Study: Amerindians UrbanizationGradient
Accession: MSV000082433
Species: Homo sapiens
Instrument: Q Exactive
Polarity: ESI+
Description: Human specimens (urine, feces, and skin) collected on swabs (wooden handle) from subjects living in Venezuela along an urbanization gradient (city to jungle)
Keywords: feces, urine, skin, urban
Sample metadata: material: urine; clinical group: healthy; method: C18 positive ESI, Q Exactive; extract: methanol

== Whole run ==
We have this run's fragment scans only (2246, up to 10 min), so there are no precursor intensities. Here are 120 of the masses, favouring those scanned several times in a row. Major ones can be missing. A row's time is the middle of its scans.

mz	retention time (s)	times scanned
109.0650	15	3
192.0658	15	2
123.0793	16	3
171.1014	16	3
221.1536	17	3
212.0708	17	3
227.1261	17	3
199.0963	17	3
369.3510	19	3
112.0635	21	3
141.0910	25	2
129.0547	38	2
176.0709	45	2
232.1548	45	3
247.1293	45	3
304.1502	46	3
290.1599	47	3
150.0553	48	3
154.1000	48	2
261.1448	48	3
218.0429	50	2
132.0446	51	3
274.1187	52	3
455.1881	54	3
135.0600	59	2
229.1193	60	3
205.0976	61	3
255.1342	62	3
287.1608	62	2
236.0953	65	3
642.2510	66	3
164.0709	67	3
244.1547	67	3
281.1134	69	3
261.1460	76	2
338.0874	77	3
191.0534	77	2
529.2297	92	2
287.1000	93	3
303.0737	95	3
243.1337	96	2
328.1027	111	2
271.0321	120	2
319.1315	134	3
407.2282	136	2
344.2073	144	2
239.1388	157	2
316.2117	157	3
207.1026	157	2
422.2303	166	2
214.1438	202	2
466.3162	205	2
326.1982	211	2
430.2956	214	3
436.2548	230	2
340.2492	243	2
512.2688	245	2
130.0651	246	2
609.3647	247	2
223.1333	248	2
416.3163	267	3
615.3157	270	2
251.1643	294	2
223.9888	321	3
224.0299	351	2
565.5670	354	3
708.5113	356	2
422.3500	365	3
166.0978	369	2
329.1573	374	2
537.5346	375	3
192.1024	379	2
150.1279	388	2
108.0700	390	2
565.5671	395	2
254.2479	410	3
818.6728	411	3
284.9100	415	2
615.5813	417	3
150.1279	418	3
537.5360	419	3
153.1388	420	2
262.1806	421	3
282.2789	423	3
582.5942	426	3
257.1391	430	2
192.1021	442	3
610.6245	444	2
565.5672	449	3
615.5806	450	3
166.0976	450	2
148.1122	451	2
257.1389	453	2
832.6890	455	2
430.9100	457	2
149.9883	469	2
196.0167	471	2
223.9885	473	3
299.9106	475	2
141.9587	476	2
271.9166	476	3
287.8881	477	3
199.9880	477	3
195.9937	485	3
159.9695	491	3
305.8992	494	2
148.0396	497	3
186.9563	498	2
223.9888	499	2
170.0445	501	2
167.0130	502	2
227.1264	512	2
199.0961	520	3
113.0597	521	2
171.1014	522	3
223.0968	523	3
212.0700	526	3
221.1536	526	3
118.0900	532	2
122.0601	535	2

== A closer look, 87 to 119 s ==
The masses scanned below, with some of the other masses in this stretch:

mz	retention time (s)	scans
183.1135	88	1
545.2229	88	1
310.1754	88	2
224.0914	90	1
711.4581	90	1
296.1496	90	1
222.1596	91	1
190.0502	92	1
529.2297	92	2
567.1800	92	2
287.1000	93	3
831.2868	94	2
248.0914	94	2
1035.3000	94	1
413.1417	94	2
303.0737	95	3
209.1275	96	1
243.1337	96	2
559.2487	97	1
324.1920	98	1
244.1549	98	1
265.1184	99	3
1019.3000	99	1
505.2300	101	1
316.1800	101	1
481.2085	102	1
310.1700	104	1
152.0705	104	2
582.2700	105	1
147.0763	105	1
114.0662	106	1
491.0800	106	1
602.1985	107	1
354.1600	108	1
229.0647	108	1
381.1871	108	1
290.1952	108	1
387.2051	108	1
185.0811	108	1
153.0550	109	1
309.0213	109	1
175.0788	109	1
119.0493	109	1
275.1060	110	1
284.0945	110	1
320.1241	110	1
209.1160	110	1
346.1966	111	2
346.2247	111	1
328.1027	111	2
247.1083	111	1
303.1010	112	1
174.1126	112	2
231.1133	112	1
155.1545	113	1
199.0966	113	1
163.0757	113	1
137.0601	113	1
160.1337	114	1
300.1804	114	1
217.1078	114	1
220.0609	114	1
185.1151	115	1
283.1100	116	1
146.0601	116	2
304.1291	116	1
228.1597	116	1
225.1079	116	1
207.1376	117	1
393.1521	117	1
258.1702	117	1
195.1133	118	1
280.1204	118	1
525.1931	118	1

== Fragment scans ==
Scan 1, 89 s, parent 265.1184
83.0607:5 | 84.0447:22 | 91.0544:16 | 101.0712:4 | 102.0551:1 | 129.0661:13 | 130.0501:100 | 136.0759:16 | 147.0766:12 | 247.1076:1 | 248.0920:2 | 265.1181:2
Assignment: Neutral formula C13H16N2O4 ([M+H]+); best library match Phenylacetylglutamine, SMILES NC(=O)CCC(NC(=O)Cc1ccccc1)C(=O)O.
Peak formulas, by exact mass:
  265.1181 C13H17N2O4+ (precursor)
  248.0920 C13H14NO4+ loss of NH3
  247.1076 C13H15N2O3+ loss of H2O
  147.0766 C5H11N2O3+
  136.0759 C8H10NO+
  130.0501 C5H8NO3+
  129.0661 C5H9N2O2+
  102.0551 C4H8NO2+
  101.0712 C4H9N2O+
  91.0544 C7H7+ benzyl/tropylium
  84.0447 C4H6NO+
  83.0607 C4H7N2+

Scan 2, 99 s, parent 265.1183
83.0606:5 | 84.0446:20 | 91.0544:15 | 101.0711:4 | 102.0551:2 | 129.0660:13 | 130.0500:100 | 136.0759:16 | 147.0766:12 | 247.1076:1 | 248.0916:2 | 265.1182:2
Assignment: Putatively Phenylacetylglutamine (C13H16N2O4, [M+H]+): NC(=O)CCC(NC(=O)Cc1ccccc1)C(=O)O.
Peak formulas, by exact mass:
  265.1182 C13H17N2O4+ (precursor)
  248.0916 C13H14NO4+ loss of NH3
  247.1076 C13H15N2O3+ loss of H2O
  147.0766 C5H11N2O3+
  136.0759 C8H10NO+
  130.0500 C5H8NO3+
  129.0660 C5H9N2O2+
  102.0551 C4H8NO2+
  101.0711 C4H9N2O+
  91.0544 C7H7+ benzyl/tropylium
  84.0446 C4H6NO+
  83.0606 C4H7N2+

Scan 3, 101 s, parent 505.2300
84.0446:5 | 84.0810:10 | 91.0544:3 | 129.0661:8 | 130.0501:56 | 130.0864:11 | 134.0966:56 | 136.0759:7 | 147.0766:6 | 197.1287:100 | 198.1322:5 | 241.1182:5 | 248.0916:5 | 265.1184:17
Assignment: Tentative composition C24H33N4O8+. This scan alone may not settle the call. Confidence 0.67.
Peak formulas, by exact mass:
  265.1184 C13H17N2O4+
  248.0916 C13H14NO4+
  241.1182 C11H17N2O4+
  197.1287 C10H17N2O2+
  147.0766 C5H11N2O3+
  136.0759 C8H10NO+
  134.0966 C9H12N+
  130.0864 C6H12NO2+
  130.0501 C5H8NO3+
  129.0661 C5H9N2O2+
  84.0810 C5H10N+
  84.0446 C4H6NO+

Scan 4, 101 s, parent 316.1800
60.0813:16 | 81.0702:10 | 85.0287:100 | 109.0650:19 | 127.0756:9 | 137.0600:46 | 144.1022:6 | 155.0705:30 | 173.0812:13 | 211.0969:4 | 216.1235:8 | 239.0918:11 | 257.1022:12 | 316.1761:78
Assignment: By mass alone: 85.0287 C4H5O2+, 81.0702 C6H9+, 60.0813 C3H10N+. Possible markers: 85.0287 (the acylcarnitine marker).

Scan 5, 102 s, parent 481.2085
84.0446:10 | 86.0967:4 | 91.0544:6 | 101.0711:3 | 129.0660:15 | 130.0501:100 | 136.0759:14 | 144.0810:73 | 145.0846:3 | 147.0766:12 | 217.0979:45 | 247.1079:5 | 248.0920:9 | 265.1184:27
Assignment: By mass alone: 147.0766 C5H11N2O3+, 144.0810 C10H10N+, 130.0501 C5H8NO3+, 129.0660 C5H9N2O2+, 91.0544 C7H7+, 84.0446 C4H6NO+.

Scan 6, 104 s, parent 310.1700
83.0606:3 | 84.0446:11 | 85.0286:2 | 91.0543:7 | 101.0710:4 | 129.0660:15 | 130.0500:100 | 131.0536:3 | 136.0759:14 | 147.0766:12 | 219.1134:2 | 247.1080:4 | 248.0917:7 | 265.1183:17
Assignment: By mass alone: 91.0543 C7H7+, 84.0446 C4H6NO+.

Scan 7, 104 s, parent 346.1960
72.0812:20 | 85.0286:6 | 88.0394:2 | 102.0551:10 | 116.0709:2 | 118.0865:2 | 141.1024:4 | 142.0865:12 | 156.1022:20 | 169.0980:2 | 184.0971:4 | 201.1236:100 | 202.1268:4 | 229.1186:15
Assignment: Likely formula C15H27N3O6 ([M+H]+, ion C15H28N3O6+). Confidence 0.98.
Peak formulas, by exact mass:
  229.1186 C10H17N2O4+
  201.1236 C9H17N2O3+
  156.1022 C8H14NO2+
  142.0865 C7H12NO2+
  141.1024 C7H13N2O+
  102.0551 C4H8NO2+
  85.0286 C4H5O2+
  72.0812 C4H10N+
Structure candidates for C15H27N3O6 [M+H]+, most likely first:
  COC(=O)CC(N)C(=O)NC(C(=O)NC(C(=O)O)C(C)C)C(C)C (in silico), p=0.07
  Asp-Leu-Val, CC(C)CC(NC(=O)C(N)CC(=O)O)C(=O)NC(C(=O)O)C(C)C, p=0.03
  not listed, p=0.90

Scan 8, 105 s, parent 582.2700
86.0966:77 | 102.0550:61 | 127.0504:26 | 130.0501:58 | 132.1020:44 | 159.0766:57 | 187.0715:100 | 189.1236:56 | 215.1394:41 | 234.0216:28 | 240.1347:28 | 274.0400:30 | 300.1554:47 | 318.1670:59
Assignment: By mass alone: 159.0766 C6H11N2O3+, 130.0501 C5H8NO3+, 127.0504 C5H7N2O2+, 102.0550 C4H8NO2+, 86.0966 C5H12N+. Possible markers: 86.0966 (leucine or isoleucine immonium).

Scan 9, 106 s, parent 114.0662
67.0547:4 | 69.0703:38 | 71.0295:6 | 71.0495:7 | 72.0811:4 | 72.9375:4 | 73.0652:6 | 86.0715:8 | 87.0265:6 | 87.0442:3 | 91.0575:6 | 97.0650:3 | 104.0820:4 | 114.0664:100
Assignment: Tentative composition C4H8N3O+. This spectrum alone may not be enough to confirm it.

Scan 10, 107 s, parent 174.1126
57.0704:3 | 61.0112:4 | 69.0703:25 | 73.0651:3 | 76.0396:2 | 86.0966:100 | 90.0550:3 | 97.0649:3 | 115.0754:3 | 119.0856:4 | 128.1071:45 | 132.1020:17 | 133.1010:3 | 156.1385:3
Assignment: Tentatively N-acetyl-l-leucine, CC(=O)NC(CC(C)C)C(=O)O or a related isomer (C8H15NO3, [M+H]+). Confidence 0.62.
Peak formulas, by exact mass:
  132.1020 C6H14NO2+ loss of C2H2O
  128.1071 C7H14NO+ loss of CH2O2
  86.0966 C5H12N+ loss of C3H4O3
  69.0703 C5H9+

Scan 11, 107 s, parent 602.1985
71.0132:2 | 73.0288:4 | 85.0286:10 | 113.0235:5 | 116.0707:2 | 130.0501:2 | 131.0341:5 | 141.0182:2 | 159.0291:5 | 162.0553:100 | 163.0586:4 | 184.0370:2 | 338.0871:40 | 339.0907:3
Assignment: By mass alone: 113.0235 C5H5O3+, 85.0286 C4H5O2+.

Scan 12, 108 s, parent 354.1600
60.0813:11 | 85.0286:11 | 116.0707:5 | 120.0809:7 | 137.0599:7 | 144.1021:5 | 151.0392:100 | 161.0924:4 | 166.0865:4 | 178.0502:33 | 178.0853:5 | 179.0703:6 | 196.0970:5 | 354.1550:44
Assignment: By mass alone: 120.0809 C8H10N+, 85.0286 C4H5O2+, 60.0813 C3H10N+.

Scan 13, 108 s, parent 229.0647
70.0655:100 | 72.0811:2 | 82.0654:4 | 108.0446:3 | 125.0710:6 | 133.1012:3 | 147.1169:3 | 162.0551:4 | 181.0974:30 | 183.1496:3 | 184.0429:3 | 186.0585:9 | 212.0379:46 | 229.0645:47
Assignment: Likely formula C9H12N2O3S ([M+H]+, ion C9H13N2O3S+). This scan alone may not settle the call. Confidence 0.73.
Peak formulas, by exact mass:
  229.0645 C9H13N2O3S+ (precursor)
  212.0379 C9H10NO3S+ loss of NH3
  186.0585 C8H12NO2S+ loss of HNCO
  181.0974 C9H13N2O2+ loss of OS
  125.0710 C6H9N2O+
  70.0655 C4H8N+
Structure candidates for C9H12N2O3S [M+H]+, most likely first:
  CC(=O)NC(CSc1ccc[nH]1)C(=O)O (in silico), p=0.14
  not listed, p=0.86

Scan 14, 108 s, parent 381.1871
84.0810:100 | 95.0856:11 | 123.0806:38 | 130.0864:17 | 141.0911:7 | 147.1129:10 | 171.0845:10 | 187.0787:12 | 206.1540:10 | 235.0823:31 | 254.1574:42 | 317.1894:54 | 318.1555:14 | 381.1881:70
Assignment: By mass alone: 147.1129 C6H15N2O2+, 95.0856 C7H11+, 84.0810 C5H10N+. Possible markers: 84.0810 (lysine or pipecolate immonium). Ranked ion formulas (unconfirmed): C16H33N2O4S2+, score 0.20.

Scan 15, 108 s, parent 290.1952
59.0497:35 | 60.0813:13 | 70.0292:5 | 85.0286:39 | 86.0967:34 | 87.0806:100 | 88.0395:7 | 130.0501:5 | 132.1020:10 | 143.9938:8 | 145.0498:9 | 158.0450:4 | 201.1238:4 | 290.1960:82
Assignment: Tentatively the lipid CAR 7:0;O (C14H27NO5, [M+H]+). This scan alone may not settle the call. Confidence 0.58.
Peak formulas, by exact mass:
  290.1960 C14H28NO5+ (precursor)
  145.0498 C6H9O4+
  132.1020 C6H14NO2+
  130.0501 C5H8NO3+
  88.0395 C3H6NO2+
  87.0806 C5H11O+
  86.0967 C5H12N+
  85.0286 C4H5O2+
  70.0292 C3H4NO+
  60.0813 C3H10N+
  59.0497 C3H7O+

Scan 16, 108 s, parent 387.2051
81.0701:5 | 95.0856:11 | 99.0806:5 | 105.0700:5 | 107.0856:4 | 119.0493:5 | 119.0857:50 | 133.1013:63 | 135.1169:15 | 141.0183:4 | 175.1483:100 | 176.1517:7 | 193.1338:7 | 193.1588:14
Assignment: By mass alone: 135.1169 C10H15+, 133.1013 C10H13+, 119.0857 C9H11+, 95.0856 C7H11+, 81.0701 C6H9+.

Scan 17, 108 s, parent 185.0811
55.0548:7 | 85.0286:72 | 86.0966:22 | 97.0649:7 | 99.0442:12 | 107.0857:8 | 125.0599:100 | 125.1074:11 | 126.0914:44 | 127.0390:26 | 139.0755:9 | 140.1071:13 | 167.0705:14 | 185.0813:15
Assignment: Neutral losses: H2O to 167.0705, C2H4O2 to 125.0599. By mass alone: 107.0857 C8H11+, 85.0286 C4H5O2+, 55.0548 C4H7+.

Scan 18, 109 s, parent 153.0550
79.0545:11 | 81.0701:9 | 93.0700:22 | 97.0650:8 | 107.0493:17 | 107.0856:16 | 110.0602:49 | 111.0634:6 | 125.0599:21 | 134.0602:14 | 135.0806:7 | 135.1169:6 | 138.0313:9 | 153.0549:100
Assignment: Ion formula C8H9O3+; adduct and structure open.

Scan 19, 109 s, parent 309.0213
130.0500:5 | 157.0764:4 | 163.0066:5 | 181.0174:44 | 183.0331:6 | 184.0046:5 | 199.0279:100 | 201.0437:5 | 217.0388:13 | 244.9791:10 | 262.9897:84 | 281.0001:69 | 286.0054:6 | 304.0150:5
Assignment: Probably not a sample metabolite as such: calcium adduct ion, CaC11H13N2O4S+. Confidence 0.67.

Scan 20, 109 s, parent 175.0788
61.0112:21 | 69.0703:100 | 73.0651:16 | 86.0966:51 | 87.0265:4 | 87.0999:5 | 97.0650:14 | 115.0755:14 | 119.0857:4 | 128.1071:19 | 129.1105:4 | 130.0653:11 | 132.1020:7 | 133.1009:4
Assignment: By mass alone: 73.0651 C4H9O+, 69.0703 C5H9+.

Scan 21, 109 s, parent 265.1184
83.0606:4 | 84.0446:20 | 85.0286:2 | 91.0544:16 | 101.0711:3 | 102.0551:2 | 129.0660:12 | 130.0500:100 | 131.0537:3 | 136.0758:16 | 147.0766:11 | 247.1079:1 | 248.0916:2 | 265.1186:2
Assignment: Level 2: Phenylacetylglutamine | C13H16N2O4 | [M+H]+ | NC(=O)CCC(NC(=O)Cc1ccccc1)C(=O)O.
Peak formulas, by exact mass:
  265.1186 C13H17N2O4+ (precursor)
  248.0916 C13H14NO4+ loss of NH3
  247.1079 C13H15N2O3+ loss of H2O
  147.0766 C5H11N2O3+
  136.0758 C8H10NO+
  130.0500 C5H8NO3+
  129.0660 C5H9N2O2+
  102.0551 C4H8NO2+
  101.0711 C4H9N2O+
  91.0544 C7H7+ benzyl/tropylium
  84.0446 C4H6NO+
  83.0606 C4H7N2+

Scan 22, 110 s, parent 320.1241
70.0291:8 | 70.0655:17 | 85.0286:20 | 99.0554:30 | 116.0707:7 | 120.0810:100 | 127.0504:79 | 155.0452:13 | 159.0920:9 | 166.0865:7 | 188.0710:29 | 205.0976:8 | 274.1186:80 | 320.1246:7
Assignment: Likely formula C15H17N3O5 ([M+H]+, ion C15H18N3O5+). Confidence 0.87.
Peak formulas, by exact mass:
  320.1246 C15H18N3O5+ (precursor)
  274.1186 C14H16N3O3+ loss of CH2O2
  205.0976 C11H13N2O2+
  188.0710 C11H10NO2+
  166.0865 C9H12NO2+
  159.0920 C10H11N2+
  155.0452 C6H7N2O3+
  127.0504 C5H7N2O2+
  120.0810 C8H10N+
  116.0707 C5H10NO2+
  99.0554 C4H7N2O+
  85.0286 C4H5O2+
  70.0655 C4H8N+
  70.0291 C3H4NO+

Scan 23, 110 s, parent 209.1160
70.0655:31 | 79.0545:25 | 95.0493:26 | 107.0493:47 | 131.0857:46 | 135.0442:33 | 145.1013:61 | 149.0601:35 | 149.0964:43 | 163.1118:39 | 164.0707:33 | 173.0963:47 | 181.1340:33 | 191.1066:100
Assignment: Neutral losses: H2O to 191.1066, CH2O2 to 163.1118. By mass alone: 145.1013 C11H13+, 131.0857 C10H11+, 79.0545 C6H7+, 70.0655 C4H8N+. Possible markers: 70.0655 (proline immonium).

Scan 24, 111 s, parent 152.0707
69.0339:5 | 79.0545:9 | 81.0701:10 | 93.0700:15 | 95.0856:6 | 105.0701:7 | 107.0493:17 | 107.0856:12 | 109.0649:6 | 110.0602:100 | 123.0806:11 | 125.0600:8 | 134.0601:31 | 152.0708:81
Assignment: Ion formula C8H10NO2+; adduct and structure open. Confidence 1.00.
Peak formulas, by exact mass:
  152.0708 C8H10NO2+ (precursor)
  134.0601 C8H8NO+ loss of H2O
  125.0600 C7H9O2+ loss of HCN
  110.0602 C6H8NO+ loss of C2H2O
  109.0649 C7H9O+ loss of HNCO
  107.0493 C7H7O+ loss of CH3NO
  93.0700 C7H9+ loss of CHNO2
  81.0701 C6H9+ loss of C2HNO2
  79.0545 C6H7+ loss of C2H3NO2
  69.0339 C4H5O+ loss of C4H5NO

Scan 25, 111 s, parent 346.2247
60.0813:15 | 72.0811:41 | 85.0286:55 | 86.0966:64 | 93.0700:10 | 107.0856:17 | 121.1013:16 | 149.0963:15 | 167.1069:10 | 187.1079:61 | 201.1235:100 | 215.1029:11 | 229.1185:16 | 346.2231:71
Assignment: Tentative composition C17H32NO6+. Confidence 0.81.
Peak formulas, by exact mass:
  346.2231 C17H32NO6+ (precursor)
  167.1069 C10H15O2+
  149.0963 C10H13O+
  121.1013 C9H13+
  107.0856 C8H11+
  93.0700 C7H9+
  86.0966 C5H12N+
  85.0286 C4H5O2+
  72.0811 C4H10N+
  60.0813 C3H10N+

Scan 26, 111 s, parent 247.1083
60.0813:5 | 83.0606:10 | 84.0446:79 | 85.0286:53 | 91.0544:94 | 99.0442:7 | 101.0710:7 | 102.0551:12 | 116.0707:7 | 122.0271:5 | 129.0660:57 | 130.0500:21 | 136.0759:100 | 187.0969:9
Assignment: Likely formula C13H14N2O3 ([M+H]+, ion C13H15N2O3+). Confidence 0.92.
Peak formulas, by exact mass:
  136.0759 C8H10NO+
  130.0500 C5H8NO3+
  129.0660 C5H9N2O2+
  116.0707 C5H10NO2+
  102.0551 C4H8NO2+
  101.0710 C4H9N2O+
  99.0442 C5H7O2+
  91.0544 C7H7+
  85.0286 C4H5O2+
  84.0446 C4H6NO+
  83.0606 C4H7N2+
  60.0813 C3H10N+
Structure candidates, most likely first:
  Phenylacetylglutamine, NC(=O)CCC(NC(=O)Cc1ccccc1)C(=O)O as [M+H-H2O]+, p=0.08
  Antineoplaston A10, O=C1CCC(NC(=O)Cc2ccccc2)C(=O)N1 as [M+H]+, p=0.05
  not listed, p=0.87

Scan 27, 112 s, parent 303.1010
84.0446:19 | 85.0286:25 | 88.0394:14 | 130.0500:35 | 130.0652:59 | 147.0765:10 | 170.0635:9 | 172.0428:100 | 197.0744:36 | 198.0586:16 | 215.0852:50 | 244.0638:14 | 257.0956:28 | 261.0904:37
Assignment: Likely formula C12H18N2O5S ([M+H]+, ion C12H19N2O5S+). Confidence 0.86.
Peak formulas, by exact mass:
  261.0904 C10H17N2O4S+ loss of C2H2O
  257.0956 C11H17N2O3S+ loss of CH2O2
  244.0638 C10H14NO4S+ loss of C2H5NO
  215.0852 C9H15N2O2S+ loss of C3H4O3
  198.0586 C9H12NO2S+
  197.0744 C9H13N2OS+
  172.0428 C7H10NO2S+
  170.0635 C8H12NOS+
  147.0765 C5H11N2O3+
  130.0652 C9H8N+
  130.0500 C5H8NO3+
  88.0394 C3H6NO2+
  85.0286 C4H5O2+
  84.0446 C4H6NO+

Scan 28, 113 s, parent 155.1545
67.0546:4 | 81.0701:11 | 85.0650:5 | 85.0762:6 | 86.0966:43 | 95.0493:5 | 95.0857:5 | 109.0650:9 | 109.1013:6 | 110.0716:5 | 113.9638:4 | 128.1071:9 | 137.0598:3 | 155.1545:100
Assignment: Tentative composition C9H19N2+. Confidence 0.70.
Peak formulas, by exact mass:
  155.1545 C9H19N2+ (precursor)
  109.1013 C8H13+ loss of CH6N2
  95.0857 C7H11+ loss of C2H8N2
  86.0966 C5H12N+ loss of C4H7N
  85.0762 C4H9N2+ loss of C5H10
  81.0701 C6H9+ loss of C3H10N2
  67.0546 C5H7+ loss of C4H12N2

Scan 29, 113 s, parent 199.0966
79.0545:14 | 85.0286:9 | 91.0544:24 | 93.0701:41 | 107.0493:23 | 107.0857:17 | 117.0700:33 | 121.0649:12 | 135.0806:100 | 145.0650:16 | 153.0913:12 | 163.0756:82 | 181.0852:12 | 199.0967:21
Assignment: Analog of Alyxialactone (CC1C(O)CC2C(CO)C(=O)OCC12); mass difference -2.0157, -H2. Likely C10H14O4, observed as [M+H]+. Treat the relationship as a lead only.
Peak formulas, by exact mass:
  199.0967 C10H15O4+ (precursor)
  181.0852 C10H13O3+ loss of H2O
  163.0756 C10H11O2+ loss of 2 H2O
  153.0913 C9H13O2+ loss of CH2O2
  145.0650 C10H9O+ loss of 3 H2O
  135.0806 C9H11O+ loss of CH2O2 + H2O
  121.0649 C8H9O+ loss of C2H6O3
  117.0700 C9H9+
  107.0857 C8H11+ loss of C2H4O4
  107.0493 C7H7O+ loss of C3H8O3
  93.0701 C7H9+
  91.0544 C7H7+
  79.0545 C6H7+

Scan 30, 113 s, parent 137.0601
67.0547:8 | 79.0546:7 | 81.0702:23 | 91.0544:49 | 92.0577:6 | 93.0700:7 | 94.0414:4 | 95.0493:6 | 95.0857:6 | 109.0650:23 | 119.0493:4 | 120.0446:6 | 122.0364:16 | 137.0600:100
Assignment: Likely formula C8H8O2 ([M+H]+, ion C8H9O2+). Confidence 0.81.
Peak formulas, by exact mass:
  137.0600 C8H9O2+ (precursor)
  122.0364 C7H6O2+•
  119.0493 C8H7O+ loss of H2O
  109.0650 C7H9O+ loss of CO
  95.0493 C6H7O+ loss of C2H2O
  93.0700 C7H9+ loss of CO2
  91.0544 C7H7+ loss of CH2O2
  81.0702 C6H9+ loss of C2O2
  79.0546 C6H7+ loss of C2H2O2
  67.0547 C5H7+ loss of C3H2O2
Structure candidates for C8H8O2 [M+H]+, most likely first:
  4-ethylcyclohexa-3,5-diene-1,2-dione, CCC1=CC(=O)C(=O)C=C1, p=0.05
  3-ethylcyclohexa-3,5-diene-1,2-dione, CCC1=CC=CC(=O)C1=O, p=0.05
  2,6-Dimethylbenzoquinone, CC1=CC(=O)C=C(C)C1=O, p=0.04
  not listed, p=0.86

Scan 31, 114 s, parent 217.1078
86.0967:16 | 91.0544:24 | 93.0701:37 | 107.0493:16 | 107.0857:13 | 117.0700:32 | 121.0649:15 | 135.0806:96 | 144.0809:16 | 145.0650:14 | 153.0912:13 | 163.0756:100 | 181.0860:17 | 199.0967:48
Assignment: Neutral losses: H2O to 199.0967, 2 H2O to 181.0860, 3 H2O to 163.0756, CH2O2 + H2O to 153.0912. By mass alone: 144.0809 C10H10N+, 107.0857 C8H11+, 93.0701 C7H9+, 86.0967 C5H12N+. Possible markers: 86.0967 (leucine or isoleucine immonium).

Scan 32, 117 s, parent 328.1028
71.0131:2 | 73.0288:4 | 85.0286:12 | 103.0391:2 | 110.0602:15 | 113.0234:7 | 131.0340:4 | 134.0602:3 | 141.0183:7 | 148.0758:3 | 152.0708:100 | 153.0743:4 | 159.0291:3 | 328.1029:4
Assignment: Putatively Acetaminophen glucuronide (C14H17NO8, [M+H]+): CC(=O)Nc1ccc(OC2OC(C(=O)O)C(O)C(O)C2O)cc1 A positional isomer or stereoisomer could give the same spectrum.
Peak formulas, by exact mass:
  328.1029 C14H18NO8+ (precursor)
  152.0708 C8H10NO2+
  141.0183 C6H5O4+
  113.0234 C5H5O3+
  110.0602 C6H8NO+
  103.0391 C4H7O3+
  85.0286 C4H5O2+
  73.0288 C3H5O2+
  71.0131 C3H3O2+

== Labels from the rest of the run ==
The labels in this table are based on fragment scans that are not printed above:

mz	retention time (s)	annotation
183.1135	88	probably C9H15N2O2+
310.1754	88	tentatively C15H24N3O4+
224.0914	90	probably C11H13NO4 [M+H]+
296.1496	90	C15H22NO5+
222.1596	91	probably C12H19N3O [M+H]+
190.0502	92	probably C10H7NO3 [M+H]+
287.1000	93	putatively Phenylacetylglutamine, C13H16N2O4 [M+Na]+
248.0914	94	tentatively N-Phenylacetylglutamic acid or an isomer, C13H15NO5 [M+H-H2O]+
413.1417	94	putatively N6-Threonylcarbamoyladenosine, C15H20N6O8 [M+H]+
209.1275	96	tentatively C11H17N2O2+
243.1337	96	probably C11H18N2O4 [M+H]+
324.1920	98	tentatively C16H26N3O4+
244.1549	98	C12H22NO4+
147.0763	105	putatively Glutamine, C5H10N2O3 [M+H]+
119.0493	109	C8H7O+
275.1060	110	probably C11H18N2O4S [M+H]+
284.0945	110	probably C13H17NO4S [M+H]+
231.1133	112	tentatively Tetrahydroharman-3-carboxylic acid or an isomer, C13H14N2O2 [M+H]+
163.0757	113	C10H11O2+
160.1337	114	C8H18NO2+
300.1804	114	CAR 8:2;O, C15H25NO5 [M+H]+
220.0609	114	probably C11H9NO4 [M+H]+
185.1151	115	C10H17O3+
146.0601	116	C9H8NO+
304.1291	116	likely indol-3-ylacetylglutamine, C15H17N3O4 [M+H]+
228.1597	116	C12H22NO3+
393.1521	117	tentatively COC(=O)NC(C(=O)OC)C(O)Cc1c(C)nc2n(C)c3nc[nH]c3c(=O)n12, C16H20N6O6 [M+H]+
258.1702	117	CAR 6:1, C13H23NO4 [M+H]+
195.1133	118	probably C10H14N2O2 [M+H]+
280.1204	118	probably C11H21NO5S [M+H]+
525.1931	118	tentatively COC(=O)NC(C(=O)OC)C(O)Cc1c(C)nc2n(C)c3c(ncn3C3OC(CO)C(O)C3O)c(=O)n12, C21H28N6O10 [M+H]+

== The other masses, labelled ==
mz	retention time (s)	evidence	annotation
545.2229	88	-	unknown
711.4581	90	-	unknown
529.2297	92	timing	probably [2M+H]+ of the molecule that gives 287.1000 (putatively Phenylacetylglutamine)
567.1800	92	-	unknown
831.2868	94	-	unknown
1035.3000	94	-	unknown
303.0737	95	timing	probably [M+K]+ of the molecule that gives 287.1000 (putatively Phenylacetylglutamine)
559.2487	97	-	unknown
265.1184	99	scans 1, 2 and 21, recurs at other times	putatively Phenylacetylglutamine, C13H16N2O4 [M+H]+ (perhaps background, or a peak's tail)
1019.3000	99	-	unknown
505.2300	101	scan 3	tentatively C24H33N4O8+
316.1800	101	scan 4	unknown
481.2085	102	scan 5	unknown
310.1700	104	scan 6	unknown
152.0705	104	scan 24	C8H10NO2+
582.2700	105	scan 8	unknown
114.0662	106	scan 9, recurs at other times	tentatively C4H8N3O+ (perhaps background, or a peak's tail)
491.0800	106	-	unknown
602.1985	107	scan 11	unknown
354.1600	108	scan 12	unknown
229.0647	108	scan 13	probably C9H12N2O3S [M+H]+
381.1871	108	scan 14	unknown
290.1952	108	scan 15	tentatively CAR 7:0;O, C14H27NO5 [M+H]+
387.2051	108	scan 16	unknown
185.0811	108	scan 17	unknown
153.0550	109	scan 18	probably C8H9O3+
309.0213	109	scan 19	probably a calcium adduct ion
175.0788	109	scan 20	unknown
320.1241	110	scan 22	probably C15H17N3O5 [M+H]+
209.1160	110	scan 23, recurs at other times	unknown (perhaps background, or a peak's tail)
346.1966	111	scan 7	probably C15H27N3O6 [M+H]+
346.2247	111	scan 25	tentatively C17H32NO6+
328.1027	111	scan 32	putatively Acetaminophen glucuronide or an isomer, C14H17NO8 [M+H]+
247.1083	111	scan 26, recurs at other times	probably C13H14N2O3 [M+H]+ (perhaps background, or a peak's tail)
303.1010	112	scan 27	probably C12H18N2O5S [M+H]+
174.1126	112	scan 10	tentatively N-acetyl-l-leucine or an isomer, C8H15NO3 [M+H]+
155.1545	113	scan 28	tentatively C9H19N2+
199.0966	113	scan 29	probably C10H14O4 [M+H]+
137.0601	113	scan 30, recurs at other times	probably C8H8O2 [M+H]+ (perhaps background, or a peak's tail)
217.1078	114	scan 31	unknown
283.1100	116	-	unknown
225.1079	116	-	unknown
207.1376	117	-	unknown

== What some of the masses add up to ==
- At 93 s, 3 masses probably come from one molecule, putatively Phenylacetylglutamine (C13H16N2O4): 287.1000 [M+Na]+, 303.0737 [M+K]+ and 529.2297 [2M+H]+.